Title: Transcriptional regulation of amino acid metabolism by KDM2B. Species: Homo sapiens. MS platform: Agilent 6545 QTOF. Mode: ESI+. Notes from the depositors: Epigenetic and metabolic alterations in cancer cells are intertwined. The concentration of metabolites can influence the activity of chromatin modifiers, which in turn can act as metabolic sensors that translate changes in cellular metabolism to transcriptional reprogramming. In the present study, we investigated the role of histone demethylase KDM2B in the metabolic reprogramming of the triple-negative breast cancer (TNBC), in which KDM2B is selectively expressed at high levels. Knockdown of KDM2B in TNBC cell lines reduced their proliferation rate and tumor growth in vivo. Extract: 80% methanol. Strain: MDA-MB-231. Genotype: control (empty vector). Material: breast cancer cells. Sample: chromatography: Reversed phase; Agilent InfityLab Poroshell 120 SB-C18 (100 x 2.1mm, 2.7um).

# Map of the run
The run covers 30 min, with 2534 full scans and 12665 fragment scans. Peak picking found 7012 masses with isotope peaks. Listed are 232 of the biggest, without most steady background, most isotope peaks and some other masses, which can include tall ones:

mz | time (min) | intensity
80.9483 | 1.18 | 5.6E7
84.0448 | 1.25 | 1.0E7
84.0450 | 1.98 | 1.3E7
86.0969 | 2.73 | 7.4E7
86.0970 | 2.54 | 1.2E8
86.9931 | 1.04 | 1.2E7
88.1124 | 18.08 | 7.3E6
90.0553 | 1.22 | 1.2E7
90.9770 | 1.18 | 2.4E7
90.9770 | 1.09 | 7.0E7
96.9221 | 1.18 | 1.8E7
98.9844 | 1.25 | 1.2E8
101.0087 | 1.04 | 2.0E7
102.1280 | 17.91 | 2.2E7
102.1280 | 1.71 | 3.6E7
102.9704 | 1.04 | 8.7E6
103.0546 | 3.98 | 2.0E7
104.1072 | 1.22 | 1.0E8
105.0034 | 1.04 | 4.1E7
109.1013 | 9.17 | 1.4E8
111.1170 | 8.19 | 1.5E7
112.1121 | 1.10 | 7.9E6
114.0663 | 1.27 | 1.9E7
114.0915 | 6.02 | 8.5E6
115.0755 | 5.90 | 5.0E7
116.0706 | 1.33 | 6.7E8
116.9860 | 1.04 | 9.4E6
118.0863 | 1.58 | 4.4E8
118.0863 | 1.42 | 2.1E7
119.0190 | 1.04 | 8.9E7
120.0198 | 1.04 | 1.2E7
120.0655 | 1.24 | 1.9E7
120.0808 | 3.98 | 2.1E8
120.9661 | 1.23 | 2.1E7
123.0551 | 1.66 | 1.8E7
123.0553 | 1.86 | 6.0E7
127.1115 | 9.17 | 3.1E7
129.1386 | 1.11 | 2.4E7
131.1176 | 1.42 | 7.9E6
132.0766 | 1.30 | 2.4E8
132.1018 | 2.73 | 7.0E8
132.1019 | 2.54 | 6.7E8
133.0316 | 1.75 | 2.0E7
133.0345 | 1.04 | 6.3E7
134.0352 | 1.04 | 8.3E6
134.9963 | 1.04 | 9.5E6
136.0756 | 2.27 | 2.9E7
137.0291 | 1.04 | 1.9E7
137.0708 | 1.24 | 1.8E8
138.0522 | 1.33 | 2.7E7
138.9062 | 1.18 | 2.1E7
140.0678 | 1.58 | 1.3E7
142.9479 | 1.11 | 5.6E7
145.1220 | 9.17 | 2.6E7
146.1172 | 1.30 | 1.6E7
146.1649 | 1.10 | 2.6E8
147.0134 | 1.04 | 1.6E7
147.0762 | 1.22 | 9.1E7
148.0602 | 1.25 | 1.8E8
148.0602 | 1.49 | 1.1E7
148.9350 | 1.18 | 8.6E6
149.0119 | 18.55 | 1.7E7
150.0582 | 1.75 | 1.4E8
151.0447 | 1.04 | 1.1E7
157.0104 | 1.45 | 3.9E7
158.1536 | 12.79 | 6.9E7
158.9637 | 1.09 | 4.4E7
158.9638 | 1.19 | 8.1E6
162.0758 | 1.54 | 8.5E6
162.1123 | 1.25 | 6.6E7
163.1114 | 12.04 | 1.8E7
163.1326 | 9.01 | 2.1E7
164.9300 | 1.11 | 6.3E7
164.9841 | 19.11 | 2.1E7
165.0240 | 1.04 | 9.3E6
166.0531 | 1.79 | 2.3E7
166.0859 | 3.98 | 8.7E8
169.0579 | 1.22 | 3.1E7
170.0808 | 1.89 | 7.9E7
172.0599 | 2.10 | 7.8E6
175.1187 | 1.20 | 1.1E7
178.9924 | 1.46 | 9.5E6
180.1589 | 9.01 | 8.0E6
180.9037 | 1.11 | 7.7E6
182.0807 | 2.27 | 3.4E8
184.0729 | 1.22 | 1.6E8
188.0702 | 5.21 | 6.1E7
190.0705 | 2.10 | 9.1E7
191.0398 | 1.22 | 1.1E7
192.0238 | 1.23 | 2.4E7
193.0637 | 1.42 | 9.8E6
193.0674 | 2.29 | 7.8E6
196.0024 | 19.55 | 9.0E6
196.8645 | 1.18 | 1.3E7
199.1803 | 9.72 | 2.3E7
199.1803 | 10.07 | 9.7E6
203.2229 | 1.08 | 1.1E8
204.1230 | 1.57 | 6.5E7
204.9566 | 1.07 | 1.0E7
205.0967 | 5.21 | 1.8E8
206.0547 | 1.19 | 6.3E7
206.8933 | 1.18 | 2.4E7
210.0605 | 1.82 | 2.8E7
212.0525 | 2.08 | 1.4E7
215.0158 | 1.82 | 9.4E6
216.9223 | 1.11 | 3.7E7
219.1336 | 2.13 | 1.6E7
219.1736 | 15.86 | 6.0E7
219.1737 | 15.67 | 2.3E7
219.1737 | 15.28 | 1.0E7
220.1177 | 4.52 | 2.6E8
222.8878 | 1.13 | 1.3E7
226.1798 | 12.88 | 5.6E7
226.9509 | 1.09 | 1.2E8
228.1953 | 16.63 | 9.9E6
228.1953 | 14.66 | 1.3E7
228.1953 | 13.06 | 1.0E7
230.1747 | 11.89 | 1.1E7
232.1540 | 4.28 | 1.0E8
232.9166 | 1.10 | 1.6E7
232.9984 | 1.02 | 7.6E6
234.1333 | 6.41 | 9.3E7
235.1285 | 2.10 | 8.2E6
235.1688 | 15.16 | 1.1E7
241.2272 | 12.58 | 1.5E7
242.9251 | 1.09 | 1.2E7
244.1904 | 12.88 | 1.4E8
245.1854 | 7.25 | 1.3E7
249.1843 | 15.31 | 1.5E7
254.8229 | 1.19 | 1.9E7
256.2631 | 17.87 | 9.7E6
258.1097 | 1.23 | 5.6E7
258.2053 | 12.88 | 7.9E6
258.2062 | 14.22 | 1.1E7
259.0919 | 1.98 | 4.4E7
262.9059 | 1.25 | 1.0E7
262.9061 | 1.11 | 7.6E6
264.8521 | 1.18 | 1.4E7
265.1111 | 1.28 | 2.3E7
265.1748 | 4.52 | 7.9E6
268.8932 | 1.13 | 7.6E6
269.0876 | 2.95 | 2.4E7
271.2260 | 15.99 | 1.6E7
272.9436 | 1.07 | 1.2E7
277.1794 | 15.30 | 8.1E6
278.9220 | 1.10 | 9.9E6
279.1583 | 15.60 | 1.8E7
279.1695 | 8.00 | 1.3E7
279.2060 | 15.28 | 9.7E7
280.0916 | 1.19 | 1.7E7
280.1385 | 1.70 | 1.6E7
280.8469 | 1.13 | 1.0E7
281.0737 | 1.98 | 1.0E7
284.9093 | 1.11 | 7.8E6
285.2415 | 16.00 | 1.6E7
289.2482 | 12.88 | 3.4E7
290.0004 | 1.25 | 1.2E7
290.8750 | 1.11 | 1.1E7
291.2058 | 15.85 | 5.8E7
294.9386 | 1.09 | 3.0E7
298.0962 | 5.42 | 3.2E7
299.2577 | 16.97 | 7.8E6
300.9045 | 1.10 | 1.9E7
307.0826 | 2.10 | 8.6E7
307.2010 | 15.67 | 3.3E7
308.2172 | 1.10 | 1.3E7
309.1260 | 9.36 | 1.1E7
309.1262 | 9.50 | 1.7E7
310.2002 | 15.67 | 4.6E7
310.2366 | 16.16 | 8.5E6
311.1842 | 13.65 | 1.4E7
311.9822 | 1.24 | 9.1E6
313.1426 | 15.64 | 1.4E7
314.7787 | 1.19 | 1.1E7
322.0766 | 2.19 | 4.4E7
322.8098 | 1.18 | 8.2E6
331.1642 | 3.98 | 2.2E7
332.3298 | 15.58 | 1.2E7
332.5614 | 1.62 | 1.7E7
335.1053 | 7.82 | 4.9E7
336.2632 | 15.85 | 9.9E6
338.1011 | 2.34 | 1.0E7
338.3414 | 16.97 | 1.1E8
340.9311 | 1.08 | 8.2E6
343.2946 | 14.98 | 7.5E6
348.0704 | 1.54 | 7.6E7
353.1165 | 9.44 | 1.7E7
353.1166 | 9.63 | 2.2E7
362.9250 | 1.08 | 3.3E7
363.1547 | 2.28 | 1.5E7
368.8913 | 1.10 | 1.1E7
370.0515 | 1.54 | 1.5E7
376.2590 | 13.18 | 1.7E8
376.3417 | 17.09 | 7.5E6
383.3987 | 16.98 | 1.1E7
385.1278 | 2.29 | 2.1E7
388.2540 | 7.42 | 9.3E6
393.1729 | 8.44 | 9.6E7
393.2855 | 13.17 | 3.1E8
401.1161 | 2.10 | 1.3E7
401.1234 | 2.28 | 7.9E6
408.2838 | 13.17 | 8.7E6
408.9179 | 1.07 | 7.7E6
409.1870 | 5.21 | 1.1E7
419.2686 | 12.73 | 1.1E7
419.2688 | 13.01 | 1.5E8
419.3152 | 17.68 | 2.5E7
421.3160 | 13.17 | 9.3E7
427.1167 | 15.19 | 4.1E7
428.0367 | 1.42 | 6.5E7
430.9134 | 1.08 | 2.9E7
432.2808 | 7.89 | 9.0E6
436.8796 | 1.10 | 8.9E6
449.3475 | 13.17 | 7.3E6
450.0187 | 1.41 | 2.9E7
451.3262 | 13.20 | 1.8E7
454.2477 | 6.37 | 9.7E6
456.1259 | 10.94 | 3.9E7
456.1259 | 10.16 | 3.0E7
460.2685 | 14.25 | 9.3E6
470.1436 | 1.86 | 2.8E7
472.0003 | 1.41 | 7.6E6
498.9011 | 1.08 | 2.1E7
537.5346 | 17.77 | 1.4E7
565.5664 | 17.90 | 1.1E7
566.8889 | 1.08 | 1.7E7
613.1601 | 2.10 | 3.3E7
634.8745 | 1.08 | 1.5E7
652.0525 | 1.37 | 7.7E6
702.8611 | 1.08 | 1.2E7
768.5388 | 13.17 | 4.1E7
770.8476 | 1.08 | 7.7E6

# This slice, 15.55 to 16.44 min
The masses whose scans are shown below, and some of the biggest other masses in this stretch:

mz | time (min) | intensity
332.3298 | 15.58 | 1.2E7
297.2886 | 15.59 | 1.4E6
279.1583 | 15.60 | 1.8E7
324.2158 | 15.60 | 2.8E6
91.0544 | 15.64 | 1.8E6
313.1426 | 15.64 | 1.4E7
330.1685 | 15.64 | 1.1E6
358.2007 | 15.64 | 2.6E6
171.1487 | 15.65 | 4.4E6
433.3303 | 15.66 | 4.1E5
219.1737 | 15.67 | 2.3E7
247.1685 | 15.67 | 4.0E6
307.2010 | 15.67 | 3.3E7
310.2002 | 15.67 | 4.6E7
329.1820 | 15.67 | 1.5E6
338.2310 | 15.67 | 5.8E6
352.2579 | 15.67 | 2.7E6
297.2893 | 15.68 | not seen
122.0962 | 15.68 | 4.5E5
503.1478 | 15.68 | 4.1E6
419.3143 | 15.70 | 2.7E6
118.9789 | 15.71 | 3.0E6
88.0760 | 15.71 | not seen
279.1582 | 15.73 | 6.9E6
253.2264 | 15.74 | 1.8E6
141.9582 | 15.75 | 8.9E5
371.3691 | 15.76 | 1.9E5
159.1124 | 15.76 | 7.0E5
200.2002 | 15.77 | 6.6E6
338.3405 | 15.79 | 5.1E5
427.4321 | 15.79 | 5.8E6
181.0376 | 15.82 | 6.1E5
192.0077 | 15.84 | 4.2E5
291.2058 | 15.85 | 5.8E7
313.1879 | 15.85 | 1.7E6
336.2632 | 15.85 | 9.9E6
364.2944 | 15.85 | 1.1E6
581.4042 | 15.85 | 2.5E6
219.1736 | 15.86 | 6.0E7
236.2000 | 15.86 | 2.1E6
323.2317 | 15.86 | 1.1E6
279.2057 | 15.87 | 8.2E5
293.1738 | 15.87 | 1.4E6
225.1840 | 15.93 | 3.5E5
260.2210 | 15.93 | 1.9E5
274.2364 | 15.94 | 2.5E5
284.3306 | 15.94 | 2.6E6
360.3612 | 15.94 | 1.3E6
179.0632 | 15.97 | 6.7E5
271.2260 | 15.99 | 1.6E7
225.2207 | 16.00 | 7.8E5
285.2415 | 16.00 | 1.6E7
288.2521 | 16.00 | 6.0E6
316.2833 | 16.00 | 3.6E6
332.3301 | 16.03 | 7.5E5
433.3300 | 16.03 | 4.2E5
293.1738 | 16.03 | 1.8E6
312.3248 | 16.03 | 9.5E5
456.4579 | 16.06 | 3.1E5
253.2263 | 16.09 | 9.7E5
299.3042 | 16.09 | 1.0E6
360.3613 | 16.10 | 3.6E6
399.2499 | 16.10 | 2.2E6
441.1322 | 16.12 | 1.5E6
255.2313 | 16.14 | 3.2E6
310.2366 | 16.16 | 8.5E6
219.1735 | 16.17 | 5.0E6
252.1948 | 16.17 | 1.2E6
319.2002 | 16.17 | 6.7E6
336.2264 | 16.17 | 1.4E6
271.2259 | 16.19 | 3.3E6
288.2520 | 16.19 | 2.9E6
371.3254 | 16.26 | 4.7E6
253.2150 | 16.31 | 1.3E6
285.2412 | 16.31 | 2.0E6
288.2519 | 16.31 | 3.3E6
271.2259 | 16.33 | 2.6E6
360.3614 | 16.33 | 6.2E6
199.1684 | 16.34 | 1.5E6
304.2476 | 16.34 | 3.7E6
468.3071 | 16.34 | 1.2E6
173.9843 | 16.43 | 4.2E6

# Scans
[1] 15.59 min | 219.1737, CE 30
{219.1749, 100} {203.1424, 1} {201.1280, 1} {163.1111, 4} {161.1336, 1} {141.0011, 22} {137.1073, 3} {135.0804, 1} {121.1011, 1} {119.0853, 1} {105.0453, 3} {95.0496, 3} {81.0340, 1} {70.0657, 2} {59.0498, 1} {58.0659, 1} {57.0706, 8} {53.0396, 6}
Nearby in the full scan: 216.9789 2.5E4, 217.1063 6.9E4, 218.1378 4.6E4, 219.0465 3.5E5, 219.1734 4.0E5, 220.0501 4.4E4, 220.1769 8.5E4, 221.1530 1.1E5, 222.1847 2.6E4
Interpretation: Tentative composition C15H23O+.

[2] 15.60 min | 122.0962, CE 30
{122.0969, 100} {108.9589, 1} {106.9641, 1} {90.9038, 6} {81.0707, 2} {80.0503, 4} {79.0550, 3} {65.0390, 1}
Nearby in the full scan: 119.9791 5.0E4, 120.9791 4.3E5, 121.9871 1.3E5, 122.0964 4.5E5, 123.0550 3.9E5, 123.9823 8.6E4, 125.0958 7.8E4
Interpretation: Composition C8H12N+; not identified further.
Peaks: 65.0390 C5H5+ (C3H7N lost) | 79.0550 C6H7+ (C2H5N lost) | 80.0503 C5H6N+ (C3H6 lost) | 81.0707 C6H9+ (C2H3N lost) | 122.0969 C8H12N+ (precursor)

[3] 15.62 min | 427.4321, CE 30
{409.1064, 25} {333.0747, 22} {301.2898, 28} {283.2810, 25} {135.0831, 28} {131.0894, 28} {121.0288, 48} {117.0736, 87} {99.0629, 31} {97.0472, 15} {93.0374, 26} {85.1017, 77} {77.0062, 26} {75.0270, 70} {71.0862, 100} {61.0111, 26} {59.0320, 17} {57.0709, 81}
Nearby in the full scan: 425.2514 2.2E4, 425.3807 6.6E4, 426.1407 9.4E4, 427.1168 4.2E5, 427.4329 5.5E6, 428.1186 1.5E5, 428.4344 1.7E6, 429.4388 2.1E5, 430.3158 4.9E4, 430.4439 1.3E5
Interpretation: By mass alone: 85.1017 C6H13+, 71.0862 C5H11+.

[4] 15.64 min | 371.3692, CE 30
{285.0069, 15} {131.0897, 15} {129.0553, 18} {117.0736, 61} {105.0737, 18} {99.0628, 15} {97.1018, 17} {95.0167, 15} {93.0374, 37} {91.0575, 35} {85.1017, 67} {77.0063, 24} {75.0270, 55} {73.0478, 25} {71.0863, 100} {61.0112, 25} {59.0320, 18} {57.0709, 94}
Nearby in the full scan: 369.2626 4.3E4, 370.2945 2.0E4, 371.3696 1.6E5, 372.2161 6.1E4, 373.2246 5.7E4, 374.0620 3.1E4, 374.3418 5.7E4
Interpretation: By mass alone: 129.0553 C6H9O3+, 97.1018 C7H13+, 85.1017 C6H13+, 71.0863 C5H11+.

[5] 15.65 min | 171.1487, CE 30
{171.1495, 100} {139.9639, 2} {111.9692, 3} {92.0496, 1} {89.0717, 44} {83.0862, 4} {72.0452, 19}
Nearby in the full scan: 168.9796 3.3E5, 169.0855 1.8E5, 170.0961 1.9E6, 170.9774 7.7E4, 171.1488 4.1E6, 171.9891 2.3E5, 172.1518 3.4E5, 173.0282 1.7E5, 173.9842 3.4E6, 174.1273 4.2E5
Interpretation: [M+H]+ of C9H18N2O; best candidate, uncertain: 3-Cyclohexyl-1,1-dimethylurea, CN(C)C(=O)NC1CCCCC1.
Peaks: 72.0452 C3H6NO+ (C6H13N lost) | 83.0862 C6H11+ (C3H8N2O lost) | 89.0717 C3H9N2O+ (C6H10 lost) | 171.1495 C9H19N2O+ (precursor)
Candidates for C9H18N2O [M+H]+, with the chance of each: 3-Cyclohexyl-1,1-dimethylurea, CN(C)C(=O)NC1CCCCC1, p=65% | none of these, p=35%

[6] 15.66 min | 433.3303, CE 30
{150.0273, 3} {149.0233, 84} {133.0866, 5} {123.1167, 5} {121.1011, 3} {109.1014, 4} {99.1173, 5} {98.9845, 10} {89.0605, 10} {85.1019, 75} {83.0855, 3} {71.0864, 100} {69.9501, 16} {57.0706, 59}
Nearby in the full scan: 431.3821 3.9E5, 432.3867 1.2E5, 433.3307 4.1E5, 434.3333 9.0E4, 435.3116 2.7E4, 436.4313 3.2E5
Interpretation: Ion C27H45O4+, likely [M+H]+ of C27H44O4; structure open.
Peaks: 57.0706 C4H9+ | 71.0864 C5H11+ | 85.1019 C6H13+ | 99.1173 C7H15+ | 123.1167 C9H15+ | 149.0233 C8H5O3+
Candidates for C27H44O4 [M+H]+, with the chance of each: CC(C)CCCCCCCOC(=O)c1ccccc1C(=O)OCCCCCCC(C)C, p=14% | 2-O-decyl 1-O-nonyl benzene-1,2-dicarboxylate, CCCCCCCCCCOC(=O)c1ccccc1C(=O)OCCCCCCCCC, p=9% | none of these, p=77%

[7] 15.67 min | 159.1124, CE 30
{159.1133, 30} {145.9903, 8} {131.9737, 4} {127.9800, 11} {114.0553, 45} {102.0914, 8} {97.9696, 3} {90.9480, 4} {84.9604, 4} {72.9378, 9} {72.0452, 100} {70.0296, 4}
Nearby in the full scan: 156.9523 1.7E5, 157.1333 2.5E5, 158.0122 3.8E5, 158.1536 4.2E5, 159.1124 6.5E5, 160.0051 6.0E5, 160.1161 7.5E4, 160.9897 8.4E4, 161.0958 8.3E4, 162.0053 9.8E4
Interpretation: [M+H]+ of C7H14N2O2; best candidate, uncertain: N,N-dimethylmorpholine-4-carboxamide, CN(C)C(=O)N1CCOCC1.
Peaks: 72.0452 C3H6NO+ (C4H9NO lost) | 102.0914 C5H12NO+ (C2H3NO lost) | 114.0553 C5H8NO2+ (C2H7N lost) | 159.1133 C7H15N2O2+ (precursor)
Candidates for C7H14N2O2 [M+H]+, with the chance of each: N,N-dimethylmorpholine-4-carboxamide, CN(C)C(=O)N1CCOCC1, p=55% | none of these, p=45%

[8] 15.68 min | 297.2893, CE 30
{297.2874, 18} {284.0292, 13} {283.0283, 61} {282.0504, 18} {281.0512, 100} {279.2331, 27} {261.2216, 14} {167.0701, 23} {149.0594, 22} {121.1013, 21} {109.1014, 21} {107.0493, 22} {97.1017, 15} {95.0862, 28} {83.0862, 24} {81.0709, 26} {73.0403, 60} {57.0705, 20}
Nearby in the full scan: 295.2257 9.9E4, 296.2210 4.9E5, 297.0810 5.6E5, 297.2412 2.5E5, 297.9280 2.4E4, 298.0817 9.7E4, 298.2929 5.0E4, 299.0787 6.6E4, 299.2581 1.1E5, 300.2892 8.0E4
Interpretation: Tentative composition C18H37N2O+.

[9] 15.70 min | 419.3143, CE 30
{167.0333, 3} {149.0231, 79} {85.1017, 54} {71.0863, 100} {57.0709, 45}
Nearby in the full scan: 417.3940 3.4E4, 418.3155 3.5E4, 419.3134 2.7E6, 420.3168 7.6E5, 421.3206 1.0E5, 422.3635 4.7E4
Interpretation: By mass alone: 85.1017 C6H13+, 71.0863 C5H11+.

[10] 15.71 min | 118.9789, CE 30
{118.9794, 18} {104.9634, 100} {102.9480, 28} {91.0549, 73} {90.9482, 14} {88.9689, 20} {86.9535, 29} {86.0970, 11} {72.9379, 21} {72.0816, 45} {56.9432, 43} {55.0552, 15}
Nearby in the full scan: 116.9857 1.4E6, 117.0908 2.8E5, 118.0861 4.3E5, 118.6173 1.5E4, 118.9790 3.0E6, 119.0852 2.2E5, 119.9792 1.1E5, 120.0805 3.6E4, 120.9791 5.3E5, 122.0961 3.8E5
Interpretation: Reads as inorganic or metal-containing ion.

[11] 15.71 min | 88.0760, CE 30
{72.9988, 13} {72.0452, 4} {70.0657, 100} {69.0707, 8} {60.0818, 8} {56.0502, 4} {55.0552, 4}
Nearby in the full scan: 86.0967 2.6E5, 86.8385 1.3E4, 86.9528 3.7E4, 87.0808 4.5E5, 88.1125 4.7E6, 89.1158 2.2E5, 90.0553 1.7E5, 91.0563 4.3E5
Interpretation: Composition C4H10NO+; not identified further.
Peaks: 56.0502 C3H6N+ (CH4O lost) | 60.0818 C3H10N+ (CO lost) | 70.0657 C4H8N+ (H2O lost)
Candidates, with the chance of each: Diethanolamine, OCCNCCO as [M+H-H2O]+, p=28% | 1,2-dimethylaziridin-2-ol, CN1CC1(C)O as [M+H]+, p=5% | 2-(1-Aziridinyl)ethanol, OCCN1CC1 as [M+H]+, p=4% | none of these, p=63%

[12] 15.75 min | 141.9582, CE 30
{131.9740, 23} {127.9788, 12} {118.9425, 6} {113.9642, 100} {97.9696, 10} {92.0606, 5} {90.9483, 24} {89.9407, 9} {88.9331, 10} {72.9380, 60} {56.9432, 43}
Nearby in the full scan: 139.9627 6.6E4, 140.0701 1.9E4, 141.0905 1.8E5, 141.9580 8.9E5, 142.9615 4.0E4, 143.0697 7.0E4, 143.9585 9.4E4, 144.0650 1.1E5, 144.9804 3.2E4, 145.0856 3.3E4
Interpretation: Reads as inorganic or metal-containing ion.

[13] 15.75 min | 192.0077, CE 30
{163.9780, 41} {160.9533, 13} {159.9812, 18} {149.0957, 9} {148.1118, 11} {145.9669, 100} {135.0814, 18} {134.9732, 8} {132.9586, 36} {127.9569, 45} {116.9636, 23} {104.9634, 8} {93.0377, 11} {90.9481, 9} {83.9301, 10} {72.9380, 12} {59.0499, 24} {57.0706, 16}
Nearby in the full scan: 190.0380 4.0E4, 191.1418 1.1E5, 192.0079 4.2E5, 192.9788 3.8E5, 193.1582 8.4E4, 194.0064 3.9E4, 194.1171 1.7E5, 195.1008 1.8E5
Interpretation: Reads as inorganic or metal-containing ion.

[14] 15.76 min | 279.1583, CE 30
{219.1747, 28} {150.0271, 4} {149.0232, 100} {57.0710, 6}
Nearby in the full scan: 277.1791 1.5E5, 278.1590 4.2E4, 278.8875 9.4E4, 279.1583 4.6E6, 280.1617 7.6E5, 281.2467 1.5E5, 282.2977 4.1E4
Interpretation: Tentatively Dibutyl phthalate, CCCCOC(=O)c1ccccc1C(=O)OCCCC or a related isomer (C16H22O4, [M+H]+).
Peaks: 57.0710 C4H9+ | 149.0232 C8H5O3+

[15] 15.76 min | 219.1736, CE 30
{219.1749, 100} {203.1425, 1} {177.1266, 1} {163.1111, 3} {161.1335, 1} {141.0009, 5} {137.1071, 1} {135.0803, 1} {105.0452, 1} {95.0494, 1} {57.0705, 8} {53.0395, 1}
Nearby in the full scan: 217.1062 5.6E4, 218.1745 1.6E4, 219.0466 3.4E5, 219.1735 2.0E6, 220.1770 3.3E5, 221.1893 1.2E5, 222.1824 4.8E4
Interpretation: Tentative composition C15H23O+.

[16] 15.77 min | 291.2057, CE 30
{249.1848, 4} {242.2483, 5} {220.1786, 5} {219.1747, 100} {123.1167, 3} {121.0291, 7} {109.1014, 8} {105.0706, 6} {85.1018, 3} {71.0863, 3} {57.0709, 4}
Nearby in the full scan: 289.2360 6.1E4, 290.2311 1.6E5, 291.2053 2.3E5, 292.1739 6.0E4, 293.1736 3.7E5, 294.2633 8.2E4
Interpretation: By mass alone: 109.1014 C8H13+, 105.0706 C8H9+.

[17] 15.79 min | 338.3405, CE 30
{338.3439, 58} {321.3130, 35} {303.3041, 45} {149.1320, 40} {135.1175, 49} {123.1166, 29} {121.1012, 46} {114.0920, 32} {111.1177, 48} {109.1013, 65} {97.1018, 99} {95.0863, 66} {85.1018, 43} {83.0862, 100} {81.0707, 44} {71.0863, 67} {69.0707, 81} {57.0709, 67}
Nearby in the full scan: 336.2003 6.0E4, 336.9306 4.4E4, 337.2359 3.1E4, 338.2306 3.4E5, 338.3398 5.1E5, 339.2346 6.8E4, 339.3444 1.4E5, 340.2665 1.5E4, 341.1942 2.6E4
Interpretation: Ion C22H44NO+, likely [M+H]+ of C22H43NO; structure open.
Peaks: 57.0709 C4H9+ | 69.0707 C5H9+ | 71.0863 C5H11+ | 81.0707 C6H9+ | 83.0862 C6H11+ | 85.1018 C6H13+ | 95.0863 C7H11+ | 97.1018 C7H13+ | 109.1013 C8H13+ | 111.1177 C8H15+ | 114.0920 C6H12NO+ | 121.1012 C9H13+ | 123.1166 C9H15+ | 135.1175 C10H15+ | 338.3439 C22H44NO+ (precursor)

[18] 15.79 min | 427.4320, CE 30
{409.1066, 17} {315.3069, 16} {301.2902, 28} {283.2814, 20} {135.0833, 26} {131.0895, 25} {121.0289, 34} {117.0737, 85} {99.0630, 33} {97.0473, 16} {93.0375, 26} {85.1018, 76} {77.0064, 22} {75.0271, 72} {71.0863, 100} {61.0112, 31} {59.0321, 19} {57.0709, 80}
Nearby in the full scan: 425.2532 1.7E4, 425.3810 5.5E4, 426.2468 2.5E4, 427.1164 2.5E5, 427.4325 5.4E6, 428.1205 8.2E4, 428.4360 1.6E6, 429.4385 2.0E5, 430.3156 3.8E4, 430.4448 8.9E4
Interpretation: By mass alone: 85.1018 C6H13+.

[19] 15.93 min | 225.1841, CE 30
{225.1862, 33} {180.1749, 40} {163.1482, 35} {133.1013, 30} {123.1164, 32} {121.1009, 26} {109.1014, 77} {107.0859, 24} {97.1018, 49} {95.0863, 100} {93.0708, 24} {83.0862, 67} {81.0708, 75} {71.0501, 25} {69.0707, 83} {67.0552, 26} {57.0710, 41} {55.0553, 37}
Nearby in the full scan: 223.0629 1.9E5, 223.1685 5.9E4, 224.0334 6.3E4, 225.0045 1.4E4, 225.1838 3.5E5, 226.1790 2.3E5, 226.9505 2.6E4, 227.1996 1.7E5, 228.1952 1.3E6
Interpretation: Composition C14H25O2+; not identified further.
Peaks: 55.0553 C4H7+ | 57.0710 C4H9+ | 67.0552 C5H7+ | 69.0707 C5H9+ | 71.0501 C4H7O+ | 81.0708 C6H9+ | 83.0862 C6H11+ | 93.0708 C7H9+ | 95.0863 C7H11+ | 97.1018 C7H13+ | 107.0859 C8H11+ | 109.1014 C8H13+ | 121.1009 C9H13+ | 123.1164 C9H15+ | 163.1482 C12H19+ (C2H6O2 lost) | 225.1862 C14H25O2+ (precursor)

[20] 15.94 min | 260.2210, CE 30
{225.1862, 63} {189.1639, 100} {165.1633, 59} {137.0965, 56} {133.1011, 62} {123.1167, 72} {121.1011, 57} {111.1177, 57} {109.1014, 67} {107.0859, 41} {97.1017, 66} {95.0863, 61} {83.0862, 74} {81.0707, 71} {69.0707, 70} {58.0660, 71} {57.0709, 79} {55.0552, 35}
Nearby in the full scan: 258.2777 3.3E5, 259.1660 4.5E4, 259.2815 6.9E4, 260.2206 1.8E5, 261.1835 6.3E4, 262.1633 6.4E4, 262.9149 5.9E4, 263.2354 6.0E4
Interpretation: Tentative composition C14H30NO3+.
Peaks: 55.0552 C4H7+ | 57.0709 C4H9+ | 58.0660 C3H8N+ | 69.0707 C5H9+ | 81.0707 C6H9+ | 83.0862 C6H11+ | 95.0863 C7H11+ | 97.1017 C7H13+ | 107.0859 C8H11+ | 109.1014 C8H13+ | 111.1177 C8H15+ | 121.1011 C9H13+ | 123.1167 C9H15+ | 133.1011 C10H13+ | 137.0965 C9H13O+ | 189.1639 C14H21+ | 225.1862 C14H25O2+ (H2O + NH3 lost)

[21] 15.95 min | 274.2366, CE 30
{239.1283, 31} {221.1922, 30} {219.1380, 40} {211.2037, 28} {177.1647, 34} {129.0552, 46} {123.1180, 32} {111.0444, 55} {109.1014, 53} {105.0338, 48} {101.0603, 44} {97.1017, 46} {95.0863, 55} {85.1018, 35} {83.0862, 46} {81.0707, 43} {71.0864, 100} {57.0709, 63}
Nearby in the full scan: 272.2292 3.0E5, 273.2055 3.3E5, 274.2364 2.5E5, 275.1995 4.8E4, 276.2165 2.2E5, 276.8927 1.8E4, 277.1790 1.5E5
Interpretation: Composition C15H32NO3+; not identified further.
Peaks: 57.0709 C4H9+ | 71.0864 C5H11+ | 81.0707 C6H9+ | 83.0862 C6H11+ | 85.1018 C6H13+ | 95.0863 C7H11+ | 97.1017 C7H13+ | 101.0603 C5H9O2+ | 109.1014 C8H13+ | 111.0444 C6H7O2+ | 123.1180 C9H15+ | 129.0552 C6H9O3+ | 177.1647 C13H21+

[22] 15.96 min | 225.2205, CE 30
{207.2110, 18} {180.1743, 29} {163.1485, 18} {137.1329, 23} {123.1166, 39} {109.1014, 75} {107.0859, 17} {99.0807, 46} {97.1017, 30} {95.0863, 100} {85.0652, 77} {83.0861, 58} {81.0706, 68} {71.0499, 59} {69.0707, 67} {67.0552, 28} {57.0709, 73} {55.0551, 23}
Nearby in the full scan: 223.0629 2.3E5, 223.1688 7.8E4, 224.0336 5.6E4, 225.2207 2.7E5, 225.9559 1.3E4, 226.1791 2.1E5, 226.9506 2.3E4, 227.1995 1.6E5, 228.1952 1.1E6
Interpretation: Composition C15H29O+; not identified further.
Peaks: 55.0551 C4H7+ | 57.0709 C4H9+ | 67.0552 C5H7+ | 69.0707 C5H9+ | 71.0499 C4H7O+ | 81.0706 C6H9+ | 83.0861 C6H11+ | 85.0652 C5H9O+ | 95.0863 C7H11+ | 97.1017 C7H13+ | 99.0807 C6H11O+ | 107.0859 C8H11+ | 109.1014 C8H13+ | 123.1166 C9H15+ | 137.1329 C10H17+ (C5H12O lost) | 163.1485 C12H19+ | 207.2110 C15H27+ (H2O lost)

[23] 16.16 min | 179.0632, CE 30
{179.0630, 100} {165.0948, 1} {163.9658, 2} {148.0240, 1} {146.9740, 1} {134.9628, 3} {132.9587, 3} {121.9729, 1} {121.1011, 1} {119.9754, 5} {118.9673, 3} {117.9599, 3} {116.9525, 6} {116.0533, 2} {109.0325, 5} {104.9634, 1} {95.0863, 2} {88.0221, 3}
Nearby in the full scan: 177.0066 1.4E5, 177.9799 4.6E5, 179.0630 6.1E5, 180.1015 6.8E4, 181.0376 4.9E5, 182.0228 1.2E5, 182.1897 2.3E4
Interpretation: No annotation.

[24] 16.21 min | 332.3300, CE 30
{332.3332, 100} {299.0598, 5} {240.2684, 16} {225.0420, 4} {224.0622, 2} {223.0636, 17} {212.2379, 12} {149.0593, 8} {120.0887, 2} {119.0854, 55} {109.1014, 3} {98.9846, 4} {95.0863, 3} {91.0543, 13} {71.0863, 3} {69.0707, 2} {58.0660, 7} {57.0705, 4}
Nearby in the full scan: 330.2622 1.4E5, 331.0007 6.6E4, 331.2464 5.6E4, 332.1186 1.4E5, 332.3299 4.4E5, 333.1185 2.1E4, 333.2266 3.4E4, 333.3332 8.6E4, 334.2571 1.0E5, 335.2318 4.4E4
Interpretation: Composition C23H42N+; not identified further. This scan alone may not settle the call.
Peaks: 57.0705 C4H9+ | 58.0660 C3H8N+ | 69.0707 C5H9+ | 71.0863 C5H11+ | 91.0543 C7H7+ | 95.0863 C7H11+ | 109.1014 C8H13+ | 119.0854 C9H11+ | 212.2379 C14H30N+ | 332.3332 C23H42N+ (precursor)
Candidates, with the chance of each: Benzyl-dimethyl-tetradecylammonium, CCCCCCCCCCCCCC[N+](C)(C)Cc1ccccc1 as [M]+, p=20% | 3-benzyl-2-methyl-2-pentadecanamine, CCCCCCCCCCCCC(Cc1ccccc1)C(C)(C)N as [M+H]+, p=7% | Piptamine(antibiotic), CCCCCCCCCCCCCCCN(C)Cc1ccccc1 as [M+H]+, p=3% | none of these, p=70%

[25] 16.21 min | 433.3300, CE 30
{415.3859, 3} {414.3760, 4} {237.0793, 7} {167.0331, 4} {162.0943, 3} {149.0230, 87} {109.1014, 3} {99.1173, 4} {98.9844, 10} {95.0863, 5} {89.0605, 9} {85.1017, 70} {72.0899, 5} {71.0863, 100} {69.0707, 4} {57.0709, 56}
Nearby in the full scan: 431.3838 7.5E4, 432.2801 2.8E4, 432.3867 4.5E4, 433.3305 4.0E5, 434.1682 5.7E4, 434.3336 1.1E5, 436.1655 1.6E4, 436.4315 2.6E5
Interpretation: Ion C27H45O4+, likely [M+H]+ of C27H44O4; structure open.
Peaks: 57.0709 C4H9+ | 69.0707 C5H9+ | 71.0863 C5H11+ | 85.1017 C6H13+ | 95.0863 C7H11+ | 149.0230 C8H5O3+
Candidates for C27H44O4 [M+H]+, with the chance of each: CC(C)CCCCCCCOC(=O)c1ccccc1C(=O)OCCCCCCC(C)C, p=14% | 2-O-decyl 1-O-nonyl benzene-1,2-dicarboxylate, CCCCCCCCCCOC(=O)c1ccccc1C(=O)OCCCCCCCCC, p=9% | none of these, p=77%

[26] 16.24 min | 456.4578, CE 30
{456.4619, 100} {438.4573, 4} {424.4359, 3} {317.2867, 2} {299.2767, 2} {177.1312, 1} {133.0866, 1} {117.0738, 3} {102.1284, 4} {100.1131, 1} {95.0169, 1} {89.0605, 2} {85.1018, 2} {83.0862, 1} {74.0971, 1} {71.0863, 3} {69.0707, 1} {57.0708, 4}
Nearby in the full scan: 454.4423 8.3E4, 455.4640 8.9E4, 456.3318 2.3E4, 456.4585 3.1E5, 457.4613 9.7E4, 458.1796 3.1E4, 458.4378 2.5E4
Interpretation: By mass alone: 133.0866 C6H13O3+, 102.1284 C6H16N+, 89.0605 C4H9O2+, 85.1018 C6H13+, 83.0862 C6H11+, 74.0971 C4H12N+.

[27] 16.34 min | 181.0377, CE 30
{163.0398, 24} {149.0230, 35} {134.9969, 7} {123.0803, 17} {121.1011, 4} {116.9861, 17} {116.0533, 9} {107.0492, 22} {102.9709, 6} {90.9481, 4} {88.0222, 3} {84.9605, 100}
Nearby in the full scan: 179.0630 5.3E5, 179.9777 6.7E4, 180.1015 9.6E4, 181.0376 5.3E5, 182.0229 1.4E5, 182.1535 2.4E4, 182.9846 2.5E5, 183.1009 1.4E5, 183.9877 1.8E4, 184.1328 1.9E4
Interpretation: Reads as metal adduct ion.

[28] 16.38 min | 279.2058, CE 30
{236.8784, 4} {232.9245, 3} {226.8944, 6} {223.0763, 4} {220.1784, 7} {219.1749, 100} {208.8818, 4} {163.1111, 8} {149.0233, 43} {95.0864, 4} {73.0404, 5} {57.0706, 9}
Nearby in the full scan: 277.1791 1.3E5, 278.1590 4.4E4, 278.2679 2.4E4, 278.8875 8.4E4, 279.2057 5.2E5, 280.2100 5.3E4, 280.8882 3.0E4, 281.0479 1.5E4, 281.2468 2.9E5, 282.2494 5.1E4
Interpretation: Ion C16H27N2O2+, likely [M+H]+ of C16H26N2O2; structure open.
Peaks: 57.0706 C4H9+ | 73.0404 C2H5N2O+ | 219.1749 C15H23O+ (CH4N2O lost)
Candidates for C16H26N2O2 [M+H]+, with the chance of each: (3,5-ditert-butyl-4-hydroxyphenyl)methylurea, CC(C)(C)c1cc(CNC(N)=O)cc(C(C)(C)C)c1O, p=26% | CN(Cc1cc(C(C)(C)C)c(O)c(C(C)(C)C)c1)N=O (in silico), p=12% | none of these, p=62%

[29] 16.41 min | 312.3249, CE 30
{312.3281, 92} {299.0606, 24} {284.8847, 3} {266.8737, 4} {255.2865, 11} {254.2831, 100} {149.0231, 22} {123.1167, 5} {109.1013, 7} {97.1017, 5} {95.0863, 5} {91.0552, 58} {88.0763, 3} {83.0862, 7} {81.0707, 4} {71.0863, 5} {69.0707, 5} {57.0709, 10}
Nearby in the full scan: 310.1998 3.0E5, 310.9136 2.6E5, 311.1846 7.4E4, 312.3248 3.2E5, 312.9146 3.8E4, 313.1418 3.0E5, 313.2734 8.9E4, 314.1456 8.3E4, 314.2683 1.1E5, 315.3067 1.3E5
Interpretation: Tentative composition C20H42NO+. The call may need more than this one scan.

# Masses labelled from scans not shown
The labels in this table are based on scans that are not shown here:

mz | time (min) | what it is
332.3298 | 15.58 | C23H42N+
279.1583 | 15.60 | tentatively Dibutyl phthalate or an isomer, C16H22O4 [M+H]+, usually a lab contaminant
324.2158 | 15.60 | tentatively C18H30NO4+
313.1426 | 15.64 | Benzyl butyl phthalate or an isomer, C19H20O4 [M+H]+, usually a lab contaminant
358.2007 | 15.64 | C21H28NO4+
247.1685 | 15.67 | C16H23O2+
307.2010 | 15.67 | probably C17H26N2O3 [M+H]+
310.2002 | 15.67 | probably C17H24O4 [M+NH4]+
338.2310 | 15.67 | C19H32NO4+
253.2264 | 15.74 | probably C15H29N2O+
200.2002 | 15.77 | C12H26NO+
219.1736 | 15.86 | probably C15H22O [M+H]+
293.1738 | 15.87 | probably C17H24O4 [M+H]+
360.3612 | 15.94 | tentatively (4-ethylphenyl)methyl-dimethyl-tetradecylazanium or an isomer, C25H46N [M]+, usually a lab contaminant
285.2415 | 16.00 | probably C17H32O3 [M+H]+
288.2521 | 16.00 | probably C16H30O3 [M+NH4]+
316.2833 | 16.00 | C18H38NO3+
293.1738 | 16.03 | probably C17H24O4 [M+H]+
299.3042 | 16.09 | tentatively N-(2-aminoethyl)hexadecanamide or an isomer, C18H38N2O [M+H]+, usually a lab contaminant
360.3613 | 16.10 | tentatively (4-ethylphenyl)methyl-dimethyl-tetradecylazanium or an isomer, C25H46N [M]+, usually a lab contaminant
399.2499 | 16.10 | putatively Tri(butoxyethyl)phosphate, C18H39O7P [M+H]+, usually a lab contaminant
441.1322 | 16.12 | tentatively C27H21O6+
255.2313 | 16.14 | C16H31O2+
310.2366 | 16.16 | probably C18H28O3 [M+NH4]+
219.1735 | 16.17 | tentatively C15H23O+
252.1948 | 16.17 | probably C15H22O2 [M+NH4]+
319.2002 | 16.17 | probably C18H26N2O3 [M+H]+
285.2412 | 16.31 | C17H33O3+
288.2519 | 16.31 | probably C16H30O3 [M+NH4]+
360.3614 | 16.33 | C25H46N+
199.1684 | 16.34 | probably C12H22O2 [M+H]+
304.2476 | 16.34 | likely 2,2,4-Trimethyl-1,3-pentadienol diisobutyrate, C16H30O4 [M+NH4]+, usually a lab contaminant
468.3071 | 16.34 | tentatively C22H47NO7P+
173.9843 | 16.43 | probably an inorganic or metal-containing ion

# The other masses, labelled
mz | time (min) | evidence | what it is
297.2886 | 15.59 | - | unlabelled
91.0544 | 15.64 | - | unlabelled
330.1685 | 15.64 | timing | probably [M+NH4]+ of the molecule that gives 313.1426 (Benzyl butyl phthalate or an isomer), usually a lab contaminant
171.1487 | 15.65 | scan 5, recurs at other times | tentatively 3-Cyclohexyl-1,1-dimethylurea, C9H18N2O [M+H]+ (perhaps background, or a peak's tail)
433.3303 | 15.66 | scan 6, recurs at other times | probably C27H44O4 [M+H]+ (perhaps background, or a peak's tail)
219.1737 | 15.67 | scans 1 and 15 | tentatively C15H23O+
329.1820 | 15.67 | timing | probably [M+Na]+ of the molecule that gives 307.2010 (C17H26N2O3)
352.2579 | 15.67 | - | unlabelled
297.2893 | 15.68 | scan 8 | tentatively C18H37N2O+ (not in the survey scan, so doubtful)
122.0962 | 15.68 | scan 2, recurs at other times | C8H12N+ (perhaps background, or a peak's tail)
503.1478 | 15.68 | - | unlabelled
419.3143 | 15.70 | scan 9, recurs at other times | unlabelled (perhaps background, or a peak's tail)
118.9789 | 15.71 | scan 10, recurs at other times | probably an inorganic or metal-containing ion (perhaps background, or a peak's tail)
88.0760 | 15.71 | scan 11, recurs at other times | C4H10NO+ (not in the survey scan, so doubtful) (perhaps background, or a peak's tail)
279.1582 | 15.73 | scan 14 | tentatively Dibutyl phthalate or an isomer, C16H22O4 [M+H]+, usually a lab contaminant
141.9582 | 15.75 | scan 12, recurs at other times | probably an inorganic or metal-containing ion (perhaps background, or a peak's tail)
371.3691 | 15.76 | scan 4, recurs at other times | unlabelled (perhaps background, or a peak's tail)
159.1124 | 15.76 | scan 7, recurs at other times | tentatively N,N-dimethylmorpholine-4-carboxamide, C7H14N2O2 [M+H]+ (perhaps background, or a peak's tail)
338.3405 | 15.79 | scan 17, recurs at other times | probably C22H43NO [M+H]+ (perhaps background, or a peak's tail)
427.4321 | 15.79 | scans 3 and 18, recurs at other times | unlabelled (perhaps background, or a peak's tail)
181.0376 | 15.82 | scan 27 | probably a metal adduct ion
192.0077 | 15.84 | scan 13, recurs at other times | probably an inorganic or metal-containing ion (perhaps background, or a peak's tail)
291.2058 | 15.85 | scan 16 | unlabelled
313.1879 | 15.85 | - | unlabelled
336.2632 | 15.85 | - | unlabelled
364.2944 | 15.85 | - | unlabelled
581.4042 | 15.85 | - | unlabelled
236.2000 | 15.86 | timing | probably [M+NH4]+ of the molecule that gives 219.1736 (C15H22O)
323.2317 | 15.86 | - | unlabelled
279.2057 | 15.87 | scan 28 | probably C16H26N2O2 [M+H]+
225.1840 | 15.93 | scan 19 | C14H25O2+
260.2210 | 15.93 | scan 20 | tentatively C14H30NO3+
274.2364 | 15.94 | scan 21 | C15H32NO3+
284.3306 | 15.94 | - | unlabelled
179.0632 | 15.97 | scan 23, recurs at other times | unlabelled (perhaps background, or a peak's tail)
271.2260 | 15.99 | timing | probably [M+H]+ of the molecule that gives 288.2521 (C16H30O3)
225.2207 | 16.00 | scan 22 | C15H29O+
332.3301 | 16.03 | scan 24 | probably C23H42N+
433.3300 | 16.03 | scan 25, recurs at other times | probably C27H44O4 [M+H]+ (perhaps background, or a peak's tail)
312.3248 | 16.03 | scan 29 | tentatively C20H42NO+
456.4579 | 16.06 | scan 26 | unlabelled
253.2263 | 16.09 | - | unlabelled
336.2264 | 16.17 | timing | probably [M+NH4]+ of the molecule that gives 319.2002 (C18H26N2O3)
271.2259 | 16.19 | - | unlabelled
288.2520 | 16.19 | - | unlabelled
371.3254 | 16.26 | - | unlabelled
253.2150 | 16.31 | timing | probably [M+H-H2O]+ of the molecule that gives 288.2519 (C16H30O3)
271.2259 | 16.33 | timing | probably [M+H]+ of the molecule that gives 288.2519 (C16H30O3)

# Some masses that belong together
- At 15.64 min, 2 masses probably come from one molecule, Benzyl butyl phthalate or an isomer (C19H20O4), usually a lab contaminant: 313.1426 [M+H]+ and 330.1685 [M+NH4]+.
- At 15.67 min, 2 masses probably come from one molecule, C17H26N2O3: 307.2010 [M+H]+ and 329.1820 [M+Na]+.
- At 15.86 min, 2 masses probably come from one molecule, C15H22O: 219.1736 [M+H]+ and 236.2000 [M+NH4]+.
- At 16.00 min, 2 masses probably come from one molecule, C16H30O3: 288.2521 [M+NH4]+ and 271.2260 [M+H]+.
- At 16.17 min, 2 masses probably come from one molecule, C18H26N2O3: 319.2002 [M+H]+ and 336.2264 [M+NH4]+.
- At 16.31 min, 3 masses probably come from one molecule, C16H30O3: 288.2519 [M+NH4]+, 271.2259 [M+H]+ and 253.2150 [M+H-H2O]+.